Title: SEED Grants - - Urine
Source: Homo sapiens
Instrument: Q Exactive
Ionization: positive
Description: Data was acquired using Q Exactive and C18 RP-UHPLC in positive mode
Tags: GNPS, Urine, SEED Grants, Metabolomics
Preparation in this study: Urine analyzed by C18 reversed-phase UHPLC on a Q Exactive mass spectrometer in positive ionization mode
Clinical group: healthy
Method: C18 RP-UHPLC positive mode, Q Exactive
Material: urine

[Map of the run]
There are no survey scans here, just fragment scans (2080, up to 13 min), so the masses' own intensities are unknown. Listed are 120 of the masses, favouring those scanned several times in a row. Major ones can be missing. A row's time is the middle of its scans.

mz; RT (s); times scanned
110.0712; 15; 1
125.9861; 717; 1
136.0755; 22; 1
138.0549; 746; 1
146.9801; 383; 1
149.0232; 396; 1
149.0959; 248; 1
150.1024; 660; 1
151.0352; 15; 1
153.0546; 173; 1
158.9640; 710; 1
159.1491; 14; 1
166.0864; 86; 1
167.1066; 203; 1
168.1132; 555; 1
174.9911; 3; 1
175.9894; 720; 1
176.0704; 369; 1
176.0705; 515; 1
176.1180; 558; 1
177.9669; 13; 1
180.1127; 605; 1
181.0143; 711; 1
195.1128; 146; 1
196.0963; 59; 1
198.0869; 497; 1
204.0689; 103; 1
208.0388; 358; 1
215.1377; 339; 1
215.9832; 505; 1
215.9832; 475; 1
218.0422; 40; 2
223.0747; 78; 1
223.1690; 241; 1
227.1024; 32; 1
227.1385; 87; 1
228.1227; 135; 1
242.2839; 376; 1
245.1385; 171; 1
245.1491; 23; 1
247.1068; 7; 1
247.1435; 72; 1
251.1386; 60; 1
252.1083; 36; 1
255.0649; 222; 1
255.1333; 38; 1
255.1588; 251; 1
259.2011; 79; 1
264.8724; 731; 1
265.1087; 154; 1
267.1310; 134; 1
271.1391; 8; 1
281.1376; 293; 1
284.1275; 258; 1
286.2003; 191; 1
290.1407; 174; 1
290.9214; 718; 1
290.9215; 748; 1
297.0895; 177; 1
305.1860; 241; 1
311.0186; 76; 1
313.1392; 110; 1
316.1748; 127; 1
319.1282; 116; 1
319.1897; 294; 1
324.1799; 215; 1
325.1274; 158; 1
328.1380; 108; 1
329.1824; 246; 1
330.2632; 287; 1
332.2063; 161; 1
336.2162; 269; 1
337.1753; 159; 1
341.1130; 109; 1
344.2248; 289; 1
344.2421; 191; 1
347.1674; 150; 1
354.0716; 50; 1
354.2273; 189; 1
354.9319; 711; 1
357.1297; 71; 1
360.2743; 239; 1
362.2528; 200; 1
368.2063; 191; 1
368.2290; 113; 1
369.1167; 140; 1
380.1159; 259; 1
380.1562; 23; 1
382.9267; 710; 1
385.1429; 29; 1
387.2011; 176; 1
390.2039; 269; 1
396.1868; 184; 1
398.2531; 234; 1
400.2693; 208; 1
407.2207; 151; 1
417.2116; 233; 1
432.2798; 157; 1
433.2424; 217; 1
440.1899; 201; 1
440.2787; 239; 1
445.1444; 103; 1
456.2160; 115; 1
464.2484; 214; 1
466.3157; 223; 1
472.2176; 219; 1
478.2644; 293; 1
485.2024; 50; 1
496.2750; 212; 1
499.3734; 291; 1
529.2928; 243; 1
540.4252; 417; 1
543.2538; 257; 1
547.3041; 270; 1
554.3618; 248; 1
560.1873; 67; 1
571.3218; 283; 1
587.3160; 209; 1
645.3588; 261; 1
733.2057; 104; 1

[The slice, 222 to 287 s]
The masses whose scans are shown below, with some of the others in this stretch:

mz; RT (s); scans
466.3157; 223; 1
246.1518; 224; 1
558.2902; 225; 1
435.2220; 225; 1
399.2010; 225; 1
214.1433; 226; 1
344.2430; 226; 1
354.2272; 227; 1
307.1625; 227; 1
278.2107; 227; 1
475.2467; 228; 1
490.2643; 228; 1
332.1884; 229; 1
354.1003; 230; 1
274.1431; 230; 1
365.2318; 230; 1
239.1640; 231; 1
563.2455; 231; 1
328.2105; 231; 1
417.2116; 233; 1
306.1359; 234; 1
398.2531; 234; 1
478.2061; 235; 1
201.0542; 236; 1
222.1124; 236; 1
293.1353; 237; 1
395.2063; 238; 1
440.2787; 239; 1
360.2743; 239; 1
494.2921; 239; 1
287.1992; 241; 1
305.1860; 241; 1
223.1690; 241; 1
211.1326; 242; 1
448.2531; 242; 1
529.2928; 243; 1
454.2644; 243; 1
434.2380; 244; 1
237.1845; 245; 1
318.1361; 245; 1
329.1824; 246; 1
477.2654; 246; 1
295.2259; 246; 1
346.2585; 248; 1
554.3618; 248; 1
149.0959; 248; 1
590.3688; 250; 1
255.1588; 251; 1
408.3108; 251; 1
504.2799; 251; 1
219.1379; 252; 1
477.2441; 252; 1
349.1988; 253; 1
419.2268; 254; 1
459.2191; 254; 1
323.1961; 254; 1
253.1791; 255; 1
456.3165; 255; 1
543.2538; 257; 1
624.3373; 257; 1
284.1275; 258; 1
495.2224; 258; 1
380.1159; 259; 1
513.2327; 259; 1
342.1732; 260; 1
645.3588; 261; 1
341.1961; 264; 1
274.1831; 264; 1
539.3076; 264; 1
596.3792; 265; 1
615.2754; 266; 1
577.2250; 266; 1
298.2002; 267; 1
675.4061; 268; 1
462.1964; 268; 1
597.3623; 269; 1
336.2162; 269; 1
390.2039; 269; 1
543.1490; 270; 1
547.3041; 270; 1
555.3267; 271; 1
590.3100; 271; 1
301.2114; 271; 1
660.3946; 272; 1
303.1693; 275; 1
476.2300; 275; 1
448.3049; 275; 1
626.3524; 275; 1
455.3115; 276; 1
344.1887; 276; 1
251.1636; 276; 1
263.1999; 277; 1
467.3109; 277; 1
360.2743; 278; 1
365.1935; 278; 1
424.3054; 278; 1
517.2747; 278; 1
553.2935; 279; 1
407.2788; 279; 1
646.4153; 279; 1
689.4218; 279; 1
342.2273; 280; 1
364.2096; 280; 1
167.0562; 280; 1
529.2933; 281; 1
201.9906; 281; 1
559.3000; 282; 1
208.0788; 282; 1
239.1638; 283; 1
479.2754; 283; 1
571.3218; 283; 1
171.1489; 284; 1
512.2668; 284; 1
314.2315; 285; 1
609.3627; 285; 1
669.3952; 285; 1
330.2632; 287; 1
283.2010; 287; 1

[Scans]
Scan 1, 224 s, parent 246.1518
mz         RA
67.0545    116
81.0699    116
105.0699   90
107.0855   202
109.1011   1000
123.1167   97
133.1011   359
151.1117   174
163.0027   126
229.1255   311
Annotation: Composition C12H24NO2S+; not identified further. Confidence 0.97.
Annotated peaks:
67.0545: C5H7+
81.0699: C6H9+
105.0699: C8H9+
107.0855: C8H11+
109.1011: C8H13+
123.1167: C9H15+
133.1011: C10H13+
151.1117: C10H15O+
229.1255: C12H21O2S+ (NH3 lost)

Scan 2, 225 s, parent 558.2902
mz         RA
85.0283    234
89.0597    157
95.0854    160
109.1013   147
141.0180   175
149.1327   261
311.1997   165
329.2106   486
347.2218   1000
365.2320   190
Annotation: Ion C27H44NO11+, likely [M+NH4]+ of C27H40O11; structure open. Confidence 0.93.
Annotated peaks:
85.0283: C4H5O2+
89.0597: C4H9O2+
95.0854: C7H11+
109.1013: C8H13+
141.0180: C6H5O4+
149.1327: C11H17+
329.2106: C21H29O3+
347.2218: C21H31O4+
365.2320: C21H33O5+
Structure candidates for C27H40O11 [M+NH4]+, most likely first:
27% CC12CCC(OC3OC(C(=O)O)C(O)C(O)C3O)CC1CCC1C2C(=O)CC2(C)C1CCC2(O)C(=O)CO
8% CC12CCC(O)CC1CCC1C2C(=O)CC2(C)C1CCC2(O)C(=O)COC1OC(C(=O)O)C(O)C(O)C1O
5% Tetrahydroaldosterone-3-glucuronide, CC12CCC(OC3OC(C(=O)O)C(O)C(O)C3O)CC1CCC1C2C2CC3(C(O)O2)C(C(=O)CO)CCC13
60% other

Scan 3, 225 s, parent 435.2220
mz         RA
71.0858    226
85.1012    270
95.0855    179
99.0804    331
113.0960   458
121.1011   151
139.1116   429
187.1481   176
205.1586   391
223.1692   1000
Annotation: Ion C20H35O10+, likely [M+H]+ of C20H34O10; structure open. Confidence 0.92.
Annotated peaks:
71.0858: C5H11+
85.1012: C6H13+
95.0855: C7H11+
99.0804: C6H11O+
113.0960: C7H13O+
121.1011: C9H13+
139.1116: C9H15O+
187.1481: C14H19+
205.1586: C14H21O+
223.1692: C14H23O2+

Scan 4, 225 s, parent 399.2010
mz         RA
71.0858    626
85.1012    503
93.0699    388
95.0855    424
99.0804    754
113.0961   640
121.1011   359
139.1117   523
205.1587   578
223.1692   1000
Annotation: Comes out with scan 3, and together they fit one molecule, C20H34O10, as [M+H]+ there and [M+H-2H2O]+ here. That would make the ion C20H31O8+.
Annotated peaks:
71.0858: C5H11+
85.1012: C6H13+
93.0699: C7H9+
95.0855: C7H11+
99.0804: C6H11O+
113.0961: C7H13O+
121.1011: C9H13+
139.1117: C9H15O+
205.1587: C14H21O+
223.1692: C14H23O2+

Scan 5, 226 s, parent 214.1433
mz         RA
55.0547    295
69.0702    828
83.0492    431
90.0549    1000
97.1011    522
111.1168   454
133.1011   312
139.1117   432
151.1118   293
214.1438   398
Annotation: Composition C11H20NO3+; not identified further. Confidence 1.00.
Annotated peaks:
55.0547: C4H7+
69.0702: C5H9+
83.0492: C5H7O+
90.0549: C3H8NO2+
97.1011: C7H13+
111.1168: C8H15+
133.1011: C10H13+
139.1117: C9H15O+ (C2H5NO2 lost)
151.1118: C10H15O+ (CH5NO2 lost)
214.1438: precursor

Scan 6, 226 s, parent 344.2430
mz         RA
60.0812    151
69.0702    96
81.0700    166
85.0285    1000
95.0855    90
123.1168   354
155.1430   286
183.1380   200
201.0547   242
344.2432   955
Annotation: acylcarnitine; CAR 11:1;O; C18H33NO5; [M+H]+. The places of the oxygens and of any double bond are not determined.
Annotated peaks:
60.0812: C3H10N+
69.0702: C5H9+
81.0700: C6H9+
85.0285: C4H5O2+
95.0855: C7H11+
123.1168: C9H15+
155.1430: C10H19O+
183.1380: C11H19O2+
344.2432: precursor

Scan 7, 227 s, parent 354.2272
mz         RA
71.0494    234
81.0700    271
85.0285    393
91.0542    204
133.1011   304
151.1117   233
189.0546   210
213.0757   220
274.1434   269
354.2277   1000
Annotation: [M+H]+ of CAR 12:3;O, C19H31NO5 (rule-based lipid annotation). The places of the oxygens and of any double bond are not determined.
Annotated peaks:
71.0494: C4H7O+
81.0700: C6H9+
85.0285: C4H5O2+
91.0542: C7H7+
133.1011: C10H13+
151.1117: C10H15O+
189.0546: C11H9O3+
213.0757: C10H13O5+
274.1434: C16H20NO3+
354.2277: precursor

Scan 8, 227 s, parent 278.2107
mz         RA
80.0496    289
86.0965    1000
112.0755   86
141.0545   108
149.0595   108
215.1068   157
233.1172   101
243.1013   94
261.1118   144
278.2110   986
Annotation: Tentative composition C17H28NO2+. Confidence 0.63.
Annotated peaks:
80.0496: C5H6N+
86.0965: C5H12N+
112.0755: C6H10NO+
149.0595: C9H9O2+
278.2110: precursor

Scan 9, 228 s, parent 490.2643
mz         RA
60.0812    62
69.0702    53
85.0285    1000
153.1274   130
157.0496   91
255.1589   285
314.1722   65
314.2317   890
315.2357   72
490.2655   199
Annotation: Composition C23H40NO10+; not identified further. Confidence 0.94.
Annotated peaks:
60.0812: C3H10N+
69.0702: C5H9+
85.0285: C4H5O2+
153.1274: C10H17O+
157.0496: C7H9O4+
255.1589: C14H23O4+
314.2317: C17H32NO4+
490.2655: precursor

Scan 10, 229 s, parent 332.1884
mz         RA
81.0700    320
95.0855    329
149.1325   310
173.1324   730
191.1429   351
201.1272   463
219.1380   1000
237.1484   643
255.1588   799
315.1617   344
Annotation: Composition C16H30NO4S+; not identified further. Confidence 0.90.
Annotated peaks:
81.0700: C6H9+
95.0855: C7H11+
149.1325: C11H17+
173.1324: C13H17+
191.1429: C13H19O+
201.1272: C14H17O+
219.1380: C14H19O2+
237.1484: C14H21O3+
255.1588: C14H23O4+ (C2H7NS lost)
315.1617: C16H27O4S+ (NH3 lost)

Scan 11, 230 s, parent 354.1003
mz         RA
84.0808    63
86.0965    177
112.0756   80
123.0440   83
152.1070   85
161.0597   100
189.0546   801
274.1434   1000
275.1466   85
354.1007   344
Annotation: Ion C16H20NO6S+, likely [M+H]+ of C16H19NO6S; structure open. Confidence 0.99.
Annotated peaks:
84.0808: C5H10N+
86.0965: C5H12N+
112.0756: C6H10NO+
123.0440: C7H7O2+
152.1070: C9H14NO+
161.0597: C10H9O2+
189.0546: C11H9O3+
274.1434: C16H20NO3+ (SO3 lost)
354.1007: precursor
Structure candidates for C16H19NO6S [M+H]+, most likely first:
8% O=C(C=CC=Cc1ccc(O)c(OS(=O)(=O)O)c1)N1CCCCC1 (in silico)
7% O=C(C=CC=Cc1ccc(OS(=O)(=O)O)c(O)c1)N1CCCCC1 (in silico)
85% other

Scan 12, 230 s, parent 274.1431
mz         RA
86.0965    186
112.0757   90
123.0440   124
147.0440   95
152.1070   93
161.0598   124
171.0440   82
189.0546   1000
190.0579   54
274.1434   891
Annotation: Composition C16H20NO3+; not identified further. Confidence 1.00.
Annotated peaks:
86.0965: C5H12N+
112.0757: C6H10NO+
123.0440: C7H7O2+
147.0440: C9H7O2+
152.1070: C9H14NO+
161.0598: C10H9O2+
171.0440: C11H7O2+
189.0546: C11H9O3+ (C5H11N lost)
274.1434: precursor

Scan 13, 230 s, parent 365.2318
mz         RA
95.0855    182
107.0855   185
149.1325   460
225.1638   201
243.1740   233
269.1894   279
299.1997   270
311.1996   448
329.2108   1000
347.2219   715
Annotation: Composition C21H33O5+; not identified further. Confidence 1.00. Class: Steroids and steroid derivatives.
Annotated peaks:
95.0855: C7H11+
107.0855: C8H11+
149.1325: C11H17+
243.1740: C17H23O+
269.1894: C19H25O+
299.1997: C20H27O2+
311.1996: C21H27O2+ (3 H2O lost)
329.2108: C21H29O3+ (2 H2O lost)
347.2219: C21H31O4+ (H2O lost)

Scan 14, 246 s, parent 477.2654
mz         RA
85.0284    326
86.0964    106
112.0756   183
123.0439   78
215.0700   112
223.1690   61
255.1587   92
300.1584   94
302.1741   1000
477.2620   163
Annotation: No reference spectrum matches. No formula scored well. Fragments with one fitting formula: 123.0439 C7H7O2+, 112.0756 C6H10NO+, 86.0964 C5H12N+, 85.0284 C4H5O2+.

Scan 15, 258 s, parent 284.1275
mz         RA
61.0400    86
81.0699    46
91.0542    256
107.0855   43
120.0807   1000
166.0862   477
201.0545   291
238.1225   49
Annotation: [M+H]+ of C17H17NO3; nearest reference O=C(Cc1ccccc1)NC(Cc1ccccc1)C(=O)O, or a close isomer.
Annotated peaks:
91.0542: C7H7+
120.0807: C8H10N+
166.0862: C9H12NO2+
238.1225: C16H16NO+ (CH2O2 lost)

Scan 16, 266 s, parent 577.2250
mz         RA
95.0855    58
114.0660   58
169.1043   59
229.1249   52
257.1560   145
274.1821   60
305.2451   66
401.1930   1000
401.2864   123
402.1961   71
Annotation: Tentative composition C27H38NaO12+. Confidence 0.51.
Annotated peaks:
95.0855: C7H11+
401.1930: C21H30NaO6+

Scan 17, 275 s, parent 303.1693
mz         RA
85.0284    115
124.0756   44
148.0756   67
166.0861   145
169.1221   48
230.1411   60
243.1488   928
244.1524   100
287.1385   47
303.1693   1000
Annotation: Tentatively CCC1=C(C)C(=O)NC1=Cc1[nH]c(C)c(CCC(=O)O)c1C or a related isomer (C17H22N2O3, [M+H]+). Confidence 0.51. Class: Tetrapyrroles and derivatives.
Annotated peaks:
85.0284: C4H5O2+
124.0756: C7H10NO+
148.0756: C9H10NO+
166.0861: C9H12NO2+
169.1221: C10H17O2+
243.1488: C15H19N2O+ (C2H4O2 lost)
287.1385: C16H19N2O3+ (CH4 lost)
303.1693: precursor
Structure candidates for C17H22N2O3 [M+H]+, most likely first:
29% CCC1=C(C)C(=O)NC1=Cc1[nH]c(C)c(CCC(=O)O)c1C
5% CCC1=C(CC)C(=Cc2[nH]cc(CCC(=O)O)c2C)NC1=O
4% CCC1=C(C)C(=O)NC1=Cc1cc(C)c(CCCC(=O)O)[nH]1
62% other

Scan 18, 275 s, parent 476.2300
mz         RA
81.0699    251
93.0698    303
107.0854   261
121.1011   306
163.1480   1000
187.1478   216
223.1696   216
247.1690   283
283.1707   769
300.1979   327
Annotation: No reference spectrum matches. No formula scored well. Precursor loses C6H8O6 to 300.1979. Fragments with one fitting formula: 163.1480 C12H19+, 121.1011 C9H13+, 107.0854 C8H11+, 93.0698 C7H9+, 81.0699 C6H9+.

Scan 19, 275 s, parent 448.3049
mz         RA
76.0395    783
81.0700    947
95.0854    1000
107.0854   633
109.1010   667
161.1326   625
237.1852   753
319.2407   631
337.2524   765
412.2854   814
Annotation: Tentatively glycocholic acid, CC(CCC(=O)NCC(=O)O)C1CCC2C3C(O)CC4CC(O)CCC4(C)C3CC(O)C12C or a related isomer (C26H43NO6, [M+H-H2O]+). Confidence 0.50. Class: Steroids and steroid derivatives.
Annotated peaks:
76.0395: C2H6NO2+
81.0700: C6H9+
95.0854: C7H11+
107.0854: C8H11+
109.1010: C8H13+
161.1326: C12H17+
237.1852: C15H25O2+
319.2407: C24H31+
337.2524: C24H33O+
412.2854: C26H38NO3+ (2 H2O lost)

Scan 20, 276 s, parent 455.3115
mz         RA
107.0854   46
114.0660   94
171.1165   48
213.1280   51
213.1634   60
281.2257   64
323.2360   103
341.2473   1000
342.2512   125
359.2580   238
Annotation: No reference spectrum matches. Ranked ion formulas (unconfirmed): C24H43N2O6+ 0.64. If C24H43N2O6+: assigned ions: 359.2580 C23H35O3+, 341.2473 C23H33O2+, 323.2360 C23H31O+, 281.2257 C21H29+, 213.1634 C16H21+, 213.1280 C15H17O+, 171.1165 C13H15+, 107.0854 C8H11+.

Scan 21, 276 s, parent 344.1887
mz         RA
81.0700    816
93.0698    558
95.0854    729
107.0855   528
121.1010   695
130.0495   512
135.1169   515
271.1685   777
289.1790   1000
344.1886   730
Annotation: Composition C17H30NO4S+; not identified further. A better scan would help confirm this. Confidence 0.91.
Annotated peaks:
81.0700: C6H9+
93.0698: C7H9+
95.0854: C7H11+
107.0855: C8H11+
121.1010: C9H13+
130.0495: C5H8NO3+
135.1169: C10H15+
344.1886: precursor

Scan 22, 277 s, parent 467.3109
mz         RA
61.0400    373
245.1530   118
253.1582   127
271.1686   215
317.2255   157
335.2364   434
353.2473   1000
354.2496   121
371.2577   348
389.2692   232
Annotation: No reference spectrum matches. Ranked ion formulas (unconfirmed): C25H43N2O6+ 0.53. If C25H43N2O6+: fragment formulas: 389.2692 C24H37O4+, 371.2577 C24H35O3+, 353.2473 C24H33O2+, 335.2364 C24H31O+, 317.2255 C24H29+, 253.1582 C18H21O+, 245.1530 C16H21O2+.

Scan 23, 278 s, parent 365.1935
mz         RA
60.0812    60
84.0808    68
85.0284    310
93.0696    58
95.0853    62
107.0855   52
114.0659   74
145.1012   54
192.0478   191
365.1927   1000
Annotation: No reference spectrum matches. No formula scored well. Fragments with one fitting formula: 145.1012 C11H13+, 114.0659 C4H8N3O+, 107.0855 C8H11+, 95.0853 C7H11+, 93.0696 C7H9+, 85.0284 C4H5O2+, 84.0808 C5H10N+, 60.0812 C3H10N+.

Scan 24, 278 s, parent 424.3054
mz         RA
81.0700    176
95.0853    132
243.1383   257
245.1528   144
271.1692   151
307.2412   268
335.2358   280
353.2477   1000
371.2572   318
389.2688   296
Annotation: Likely 3-alpha-7-beta-12-keto, CC(CCC(=O)O)C1CCC2C3C(O)CC4CC(O)CCC4(C)C3CC(=O)C12C (C24H38O5, [M+NH4]+). Confidence 0.78.
Annotated peaks:
81.0700: C6H9+
95.0853: C7H11+
307.2412: C23H31+
335.2358: C24H31O+
353.2477: C24H33O2+
371.2572: C24H35O3+ (2 H2O + NH3 lost)
389.2688: C24H37O4+ (H2O + NH3 lost)
Structure candidates for C24H38O5 [M+NH4]+, most likely first:
78% 3-alpha-7-beta-12-keto, CC(CCC(=O)O)C1CCC2C3C(O)CC4CC(O)CCC4(C)C3CC(=O)C12C
22% other

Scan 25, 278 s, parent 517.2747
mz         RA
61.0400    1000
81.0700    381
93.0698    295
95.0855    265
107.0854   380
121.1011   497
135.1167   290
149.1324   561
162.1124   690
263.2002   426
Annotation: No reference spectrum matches. Ranked ion formulas (unconfirmed): C24H41N2O10+ 0.50. If C24H41N2O10+: assigned product ions: 263.2002 C17H27O2+, 162.1124 C7H16NO3+, 149.1324 C11H17+, 135.1167 C10H15+, 121.1011 C9H13+, 107.0854 C8H11+, 95.0855 C7H11+, 93.0698 C7H9+, 81.0700 C6H9+.

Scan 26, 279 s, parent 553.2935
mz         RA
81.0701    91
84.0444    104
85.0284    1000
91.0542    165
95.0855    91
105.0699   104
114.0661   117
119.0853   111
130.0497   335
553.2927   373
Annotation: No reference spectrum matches. Ranked ion formulas (unconfirmed): C28H45N2O7S+ 0.21. Fragments with one fitting formula: 130.0497 C5H8NO3+, 119.0853 C9H11+, 114.0661 C4H8N3O+, 105.0699 C8H9+, 95.0855 C7H11+, 91.0542 C7H7+, 85.0284 C4H5O2+, 84.0444 C4H6NO+, 81.0701 C6H9+.

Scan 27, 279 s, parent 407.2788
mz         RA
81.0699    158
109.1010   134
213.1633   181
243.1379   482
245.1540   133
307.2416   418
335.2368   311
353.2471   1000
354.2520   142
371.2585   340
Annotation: Elutes with scan 24, and together they fit one molecule, C24H38O5, as [M+NH4]+ there and [M+H]+ here. Putatively 3-alpha-7-beta-12-keto (C24H38O5, [M+H]+): CC(CCC(=O)O)C1CCC2C3C(O)CC4CC(O)CCC4(C)C3CC(=O)C12C Isomers are not excluded.
Annotated peaks:
81.0699: C6H9+
109.1010: C8H13+
213.1633: C16H21+
245.1540: C16H21O2+
307.2416: C23H31+
335.2368: C24H31O+
353.2471: C24H33O2+ (3 H2O lost)
371.2585: C24H35O3+ (2 H2O lost)

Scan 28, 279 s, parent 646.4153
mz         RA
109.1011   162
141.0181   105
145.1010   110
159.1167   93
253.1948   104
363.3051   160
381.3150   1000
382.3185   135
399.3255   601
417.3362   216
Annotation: Ion C33H60NO11+, likely [M+NH4]+ of C33H56O11; structure open.

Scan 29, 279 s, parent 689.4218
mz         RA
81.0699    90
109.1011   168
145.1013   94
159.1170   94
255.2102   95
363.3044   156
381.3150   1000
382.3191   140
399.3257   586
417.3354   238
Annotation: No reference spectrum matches. Ranked ion formulas (unconfirmed): C37H62NaO10+ 0.10. Fragments with one fitting formula: 159.1170 C12H15+, 145.1013 C11H13+, 109.1011 C8H13+, 81.0699 C6H9+.

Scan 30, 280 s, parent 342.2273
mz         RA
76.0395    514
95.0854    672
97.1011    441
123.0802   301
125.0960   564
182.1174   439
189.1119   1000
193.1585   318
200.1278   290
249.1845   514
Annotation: A weak lead: FA 16:2;O2 amide of glycine, C18H31NO5, [M+H]+. Confidence 0.54.
Annotated peaks:
76.0395: C2H6NO2+
95.0854: C7H11+
97.1011: C7H13+
123.0802: C8H11O+
125.0960: C8H13O+
182.1174: C10H16NO2+
189.1119: C9H17O4+
193.1585: C13H21O+
200.1278: C10H18NO3+
249.1845: C16H25O2+ (C2H7NO3 lost)

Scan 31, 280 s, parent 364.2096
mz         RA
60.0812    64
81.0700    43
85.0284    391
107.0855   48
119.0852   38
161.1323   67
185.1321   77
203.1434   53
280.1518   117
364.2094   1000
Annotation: Appears at about the same time as scan 30, and the two masses fit one molecule, C18H31NO5, as [M+H]+ there and [M+Na]+ here. Without that clue: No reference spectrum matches. No formula scored well. Fragments with one fitting formula: 161.1323 C12H17+, 119.0852 C9H11+, 107.0855 C8H11+, 85.0284 C4H5O2+, 81.0700 C6H9+, 60.0812 C3H10N+.

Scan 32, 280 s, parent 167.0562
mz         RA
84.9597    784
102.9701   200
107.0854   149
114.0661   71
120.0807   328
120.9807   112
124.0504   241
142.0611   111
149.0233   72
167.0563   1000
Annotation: Ion C6H7N4O2+, likely [M+H]+ of C6H6N4O2; structure open. Much of the strong signal is not assigned to this ion.

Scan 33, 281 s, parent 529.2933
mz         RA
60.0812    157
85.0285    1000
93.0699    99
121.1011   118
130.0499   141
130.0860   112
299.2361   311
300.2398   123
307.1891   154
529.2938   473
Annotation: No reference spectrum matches. Ranked ion formulas (unconfirmed): C26H45N2O7S+ 0.45. Fragments with one fitting formula: 130.0860 C6H12NO2+, 130.0499 C5H8NO3+, 121.1011 C9H13+, 93.0699 C7H9+, 85.0285 C4H5O2+, 60.0812 C3H10N+.

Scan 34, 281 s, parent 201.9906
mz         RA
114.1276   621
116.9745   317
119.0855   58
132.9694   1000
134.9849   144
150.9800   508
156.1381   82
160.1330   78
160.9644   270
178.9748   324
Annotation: Likely inorganic or metal-containing ion. Confidence 0.80.

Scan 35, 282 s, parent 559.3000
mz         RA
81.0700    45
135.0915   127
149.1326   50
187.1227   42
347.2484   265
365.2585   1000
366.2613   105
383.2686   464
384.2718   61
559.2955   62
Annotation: Tentative composition C30H43N2O8+. Confidence 0.68.
Annotated peaks:
81.0700: C6H9+
135.0915: C8H11N2+
149.1326: C11H17+
187.1227: C12H15N2+
347.2484: C24H31N2+
365.2585: C24H33N2O+
383.2686: C24H35N2O2+
559.2955: precursor

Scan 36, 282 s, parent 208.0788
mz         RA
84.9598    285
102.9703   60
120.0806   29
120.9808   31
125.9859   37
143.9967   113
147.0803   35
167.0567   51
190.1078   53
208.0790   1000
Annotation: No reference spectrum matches. No formula scored well. Fragments with one fitting formula: 120.0806 C8H10N+.

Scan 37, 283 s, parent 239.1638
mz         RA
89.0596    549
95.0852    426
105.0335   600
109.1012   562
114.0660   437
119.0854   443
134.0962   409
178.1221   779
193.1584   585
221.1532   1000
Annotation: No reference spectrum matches. No formula scored well. Precursor loses H2O to 221.1532, CH2O2 to 193.1584. Fragments with one fitting formula: 119.0854 C9H11+, 109.1012 C8H13+, 95.0852 C7H11+, 89.0596 C4H9O2+.

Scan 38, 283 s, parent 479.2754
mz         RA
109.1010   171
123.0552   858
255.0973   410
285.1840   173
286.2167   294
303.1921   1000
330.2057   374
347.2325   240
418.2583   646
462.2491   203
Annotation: Tentative composition C25H39N2O7+. A better scan would help confirm this. Confidence 0.85.
Annotated peaks:
109.1010: C8H13+
123.0552: C6H7N2O+
255.0973: C11H15N2O5+
285.1840: C19H25O2+
286.2167: C19H28NO+
303.1921: C14H27N2O5+
330.2057: C20H28NO3+
347.2325: C20H31N2O3+
418.2583: C24H36NO5+ (CH3NO2 lost)
462.2491: C25H36NO7+ (NH3 lost)

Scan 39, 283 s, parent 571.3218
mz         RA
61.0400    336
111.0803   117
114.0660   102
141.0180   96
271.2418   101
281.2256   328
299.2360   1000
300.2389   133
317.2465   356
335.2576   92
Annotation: Tentative composition C28H47N2O10+. Another ion of the same compound would help confirm this. Confidence 0.62.
Annotated peaks:
111.0803: C7H11O+
141.0180: C6H5O4+
271.2418: C20H31+
281.2256: C21H29+
299.2360: C21H31O+
317.2465: C21H33O2+
335.2576: C21H35O3+

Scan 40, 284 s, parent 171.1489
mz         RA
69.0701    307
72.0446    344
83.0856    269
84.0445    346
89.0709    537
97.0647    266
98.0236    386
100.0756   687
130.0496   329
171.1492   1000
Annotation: Ion C9H19N2O+, likely [M+H]+ of C9H18N2O; structure open. Confidence 0.89.
Annotated peaks:
69.0701: C5H9+
72.0446: C3H6NO+ (C6H13N lost)
83.0856: C6H11+ (C3H8N2O lost)
84.0445: C4H6NO+ (C5H13N lost)
89.0709: C3H9N2O+ (C6H10 lost)
97.0647: C6H9O+ (C3H10N2 lost)
100.0756: C5H10NO+ (C4H9N lost)
171.1492: precursor
Structure candidates for C9H18N2O [M+H]+, most likely first:
12% 3-Cyclohexyl-1,1-dimethylurea, CN(C)C(=O)NC1CCCCC1
88% other

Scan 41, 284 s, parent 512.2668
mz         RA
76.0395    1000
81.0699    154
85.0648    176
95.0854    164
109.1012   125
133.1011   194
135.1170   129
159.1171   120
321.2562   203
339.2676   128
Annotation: Ion C26H42NO7S+, likely [M+H]+ of C26H41NO7S; structure open. Confidence 0.71.
Annotated peaks:
76.0395: C2H6NO2+
81.0699: C6H9+
85.0648: C5H9O+
95.0854: C7H11+
109.1012: C8H13+
133.1011: C10H13+
135.1170: C10H15+
159.1171: C12H15+
321.2562: C24H33+
339.2676: C24H35O+
Structure candidates, most likely first:
27% CC(CCC(=O)NCC(=O)O)C1CCC2C3CC=C4CC(OS(=O)(=O)O)CCC4(C)C3CCC12C as [M+H]+
5% CC(CCC(=O)NCC(=O)O)C1CCC2C3C(O)CC4CC(OS(=O)(=O)O)CCC4(C)C3CCC12C as [M+H-H2O]+
68% other

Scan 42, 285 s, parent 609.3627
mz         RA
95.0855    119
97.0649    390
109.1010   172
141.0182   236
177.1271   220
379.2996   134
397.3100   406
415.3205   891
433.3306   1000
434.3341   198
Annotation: Ion C33H53O10+, likely [M+H]+ of C33H52O10; structure open. Confidence 0.88.
Annotated peaks:
95.0855: C7H11+
97.0649: C6H9O+
109.1010: C8H13+
141.0182: C6H5O4+
177.1271: C12H17O+
379.2996: C27H39O+
397.3100: C27H41O2+
415.3205: C27H43O3+
433.3306: C27H45O4+

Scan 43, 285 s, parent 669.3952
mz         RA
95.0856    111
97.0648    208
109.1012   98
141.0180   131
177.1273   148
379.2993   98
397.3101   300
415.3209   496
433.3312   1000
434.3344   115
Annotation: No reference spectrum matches. Ranked ion formulas (unconfirmed): C34H57N2O11+ 0.23. Fragments with one fitting formula: 109.1012 C8H13+, 97.0648 C6H9O+, 95.0856 C7H11+.

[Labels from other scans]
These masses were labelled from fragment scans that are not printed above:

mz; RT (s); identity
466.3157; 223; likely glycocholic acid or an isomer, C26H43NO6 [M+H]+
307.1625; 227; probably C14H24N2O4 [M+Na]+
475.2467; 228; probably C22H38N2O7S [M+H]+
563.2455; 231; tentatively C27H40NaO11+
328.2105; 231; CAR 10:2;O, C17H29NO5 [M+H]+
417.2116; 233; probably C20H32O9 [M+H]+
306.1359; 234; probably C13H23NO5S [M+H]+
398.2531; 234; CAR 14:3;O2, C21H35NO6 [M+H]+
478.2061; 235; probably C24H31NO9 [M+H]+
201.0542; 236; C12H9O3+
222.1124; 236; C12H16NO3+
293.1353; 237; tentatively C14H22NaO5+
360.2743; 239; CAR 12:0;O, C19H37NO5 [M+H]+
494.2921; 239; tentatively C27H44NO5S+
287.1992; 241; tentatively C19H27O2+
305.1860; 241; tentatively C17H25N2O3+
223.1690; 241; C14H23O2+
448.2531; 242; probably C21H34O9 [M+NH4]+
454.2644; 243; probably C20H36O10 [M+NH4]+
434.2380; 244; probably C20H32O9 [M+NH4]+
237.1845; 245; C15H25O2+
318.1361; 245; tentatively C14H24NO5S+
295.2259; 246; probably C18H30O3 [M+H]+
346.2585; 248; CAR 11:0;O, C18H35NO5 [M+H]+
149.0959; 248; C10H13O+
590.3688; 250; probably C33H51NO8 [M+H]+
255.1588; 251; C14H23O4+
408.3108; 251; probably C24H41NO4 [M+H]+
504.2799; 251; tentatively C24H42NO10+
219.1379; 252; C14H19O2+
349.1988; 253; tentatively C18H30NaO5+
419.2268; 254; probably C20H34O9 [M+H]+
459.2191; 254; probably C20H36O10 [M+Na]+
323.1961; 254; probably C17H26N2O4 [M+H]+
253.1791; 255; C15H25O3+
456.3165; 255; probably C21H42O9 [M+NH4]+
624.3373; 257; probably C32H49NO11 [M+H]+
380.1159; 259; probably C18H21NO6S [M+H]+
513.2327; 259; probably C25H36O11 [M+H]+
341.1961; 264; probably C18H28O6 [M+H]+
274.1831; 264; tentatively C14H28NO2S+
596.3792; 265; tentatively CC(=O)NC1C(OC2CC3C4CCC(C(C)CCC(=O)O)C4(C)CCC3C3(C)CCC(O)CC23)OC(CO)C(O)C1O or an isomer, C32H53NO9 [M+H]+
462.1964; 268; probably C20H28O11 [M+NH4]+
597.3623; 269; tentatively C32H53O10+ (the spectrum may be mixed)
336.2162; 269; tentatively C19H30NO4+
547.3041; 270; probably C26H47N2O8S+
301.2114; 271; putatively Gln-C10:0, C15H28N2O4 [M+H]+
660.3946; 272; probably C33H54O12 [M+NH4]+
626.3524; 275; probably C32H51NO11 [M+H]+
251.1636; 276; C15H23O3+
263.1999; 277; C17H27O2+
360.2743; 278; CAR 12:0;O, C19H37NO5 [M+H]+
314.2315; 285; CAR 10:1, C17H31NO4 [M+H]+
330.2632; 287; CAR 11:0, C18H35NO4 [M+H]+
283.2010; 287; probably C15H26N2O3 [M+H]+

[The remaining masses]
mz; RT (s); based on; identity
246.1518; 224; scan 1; C12H24NO2S+
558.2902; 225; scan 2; probably C27H40O11 [M+NH4]+
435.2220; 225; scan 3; probably C20H34O10 [M+H]+
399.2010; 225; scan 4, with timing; probably [M+H-2H2O]+ of the molecule that gives 435.2220 (C20H34O10)
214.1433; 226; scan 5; C11H20NO3+
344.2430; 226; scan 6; CAR 11:1;O, C18H33NO5 [M+H]+
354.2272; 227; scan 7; CAR 12:3;O, C19H31NO5 [M+H]+
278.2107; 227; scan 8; tentatively C17H28NO2+
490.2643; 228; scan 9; C23H40NO10+
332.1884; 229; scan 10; C16H30NO4S+
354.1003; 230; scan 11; probably C16H19NO6S [M+H]+
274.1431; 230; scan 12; C16H20NO3+
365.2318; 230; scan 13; C21H33O5+
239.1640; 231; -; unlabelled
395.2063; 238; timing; probably [M+H-2H2O]+ of the molecule that gives 448.2531 (C21H34O9)
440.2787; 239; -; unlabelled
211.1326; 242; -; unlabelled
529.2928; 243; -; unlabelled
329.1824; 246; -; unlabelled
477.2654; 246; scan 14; unlabelled
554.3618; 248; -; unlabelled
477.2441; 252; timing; probably [M+K]+ of the molecule that gives 456.3165 (C21H42O9)
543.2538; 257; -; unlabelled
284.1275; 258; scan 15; tentatively O=C(Cc1ccccc1)NC(Cc1ccccc1)C(=O)O or an isomer, C17H17NO3 [M+H]+
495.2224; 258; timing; probably [M+H-H2O]+ of the molecule that gives 513.2327 (C25H36O11)
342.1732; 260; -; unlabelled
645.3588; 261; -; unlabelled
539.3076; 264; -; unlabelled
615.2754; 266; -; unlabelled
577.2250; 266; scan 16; tentatively C27H38NaO12+
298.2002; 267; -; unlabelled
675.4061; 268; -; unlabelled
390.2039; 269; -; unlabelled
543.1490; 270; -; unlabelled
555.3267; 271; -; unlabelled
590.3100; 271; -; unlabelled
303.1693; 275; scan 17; tentatively CCC1=C(C)C(=O)NC1=Cc1[nH]c(C)c(CCC(=O)O)c1C or an isomer, C17H22N2O3 [M+H]+
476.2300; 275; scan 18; unlabelled
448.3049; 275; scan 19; tentatively glycocholic acid or an isomer, C26H43NO6 [M+H-H2O]+
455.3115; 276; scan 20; unlabelled
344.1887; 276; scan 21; probably C17H30NO4S+
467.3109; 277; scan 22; unlabelled
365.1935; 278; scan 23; unlabelled
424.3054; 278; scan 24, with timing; probably [M+NH4]+ of the molecule that gives 407.2788 (putatively 3-alpha-7-beta-12-keto)
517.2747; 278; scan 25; unlabelled
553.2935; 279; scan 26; unlabelled
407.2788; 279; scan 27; putatively 3-alpha-7-beta-12-keto, C24H38O5 [M+H]+
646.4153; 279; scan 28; probably C33H56O11 [M+NH4]+
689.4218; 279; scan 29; unlabelled
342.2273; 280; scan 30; tentatively FA 16:2;O2 amide of glycine, C18H31NO5 [M+H]+
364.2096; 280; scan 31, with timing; probably [M+Na]+ of the molecule that gives 342.2273 (tentatively FA 16:2;O2 amide of glycine)
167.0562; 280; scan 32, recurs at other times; probably C6H6N4O2 [M+H]+ (the spectrum may be mixed) (perhaps background, or a peak's tail)
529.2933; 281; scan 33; unlabelled
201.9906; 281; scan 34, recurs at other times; probably an inorganic or metal-containing ion (perhaps background, or a peak's tail)
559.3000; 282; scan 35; tentatively C30H43N2O8+
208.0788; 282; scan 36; unlabelled
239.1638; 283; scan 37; unlabelled
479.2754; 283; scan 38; tentatively C25H39N2O7+
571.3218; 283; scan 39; tentatively C28H47N2O10+
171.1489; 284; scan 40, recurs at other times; probably C9H18N2O [M+H]+ (perhaps background, or a peak's tail)
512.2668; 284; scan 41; probably C26H41NO7S [M+H]+
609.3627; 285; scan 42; probably C33H52O10 [M+H]+
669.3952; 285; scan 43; unlabelled

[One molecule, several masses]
- At 225 s, 2 masses probably come from one molecule, C20H34O10: 435.2220 [M+H]+ and 399.2010 [M+H-2H2O]+.
- At 242 s, 2 masses probably come from one molecule, C21H34O9: 448.2531 [M+NH4]+ and 395.2063 [M+H-2H2O]+.
- At 255 s, 2 masses probably come from one molecule, C21H42O9: 456.3165 [M+NH4]+ and 477.2441 [M+K]+.
- At 259 s, 2 masses probably come from one molecule, C25H36O11: 513.2327 [M+H]+ and 495.2224 [M+H-H2O]+.
- At 279 s, 2 masses probably come from one molecule, putatively 3-alpha-7-beta-12-keto (C24H38O5): 407.2788 [M+H]+ and 424.3054 [M+NH4]+.
- At 280 s, 2 masses probably come from one molecule, tentatively FA 16:2;O2 amide of glycine (C18H31NO5): 342.2273 [M+H]+ and 364.2096 [M+Na]+.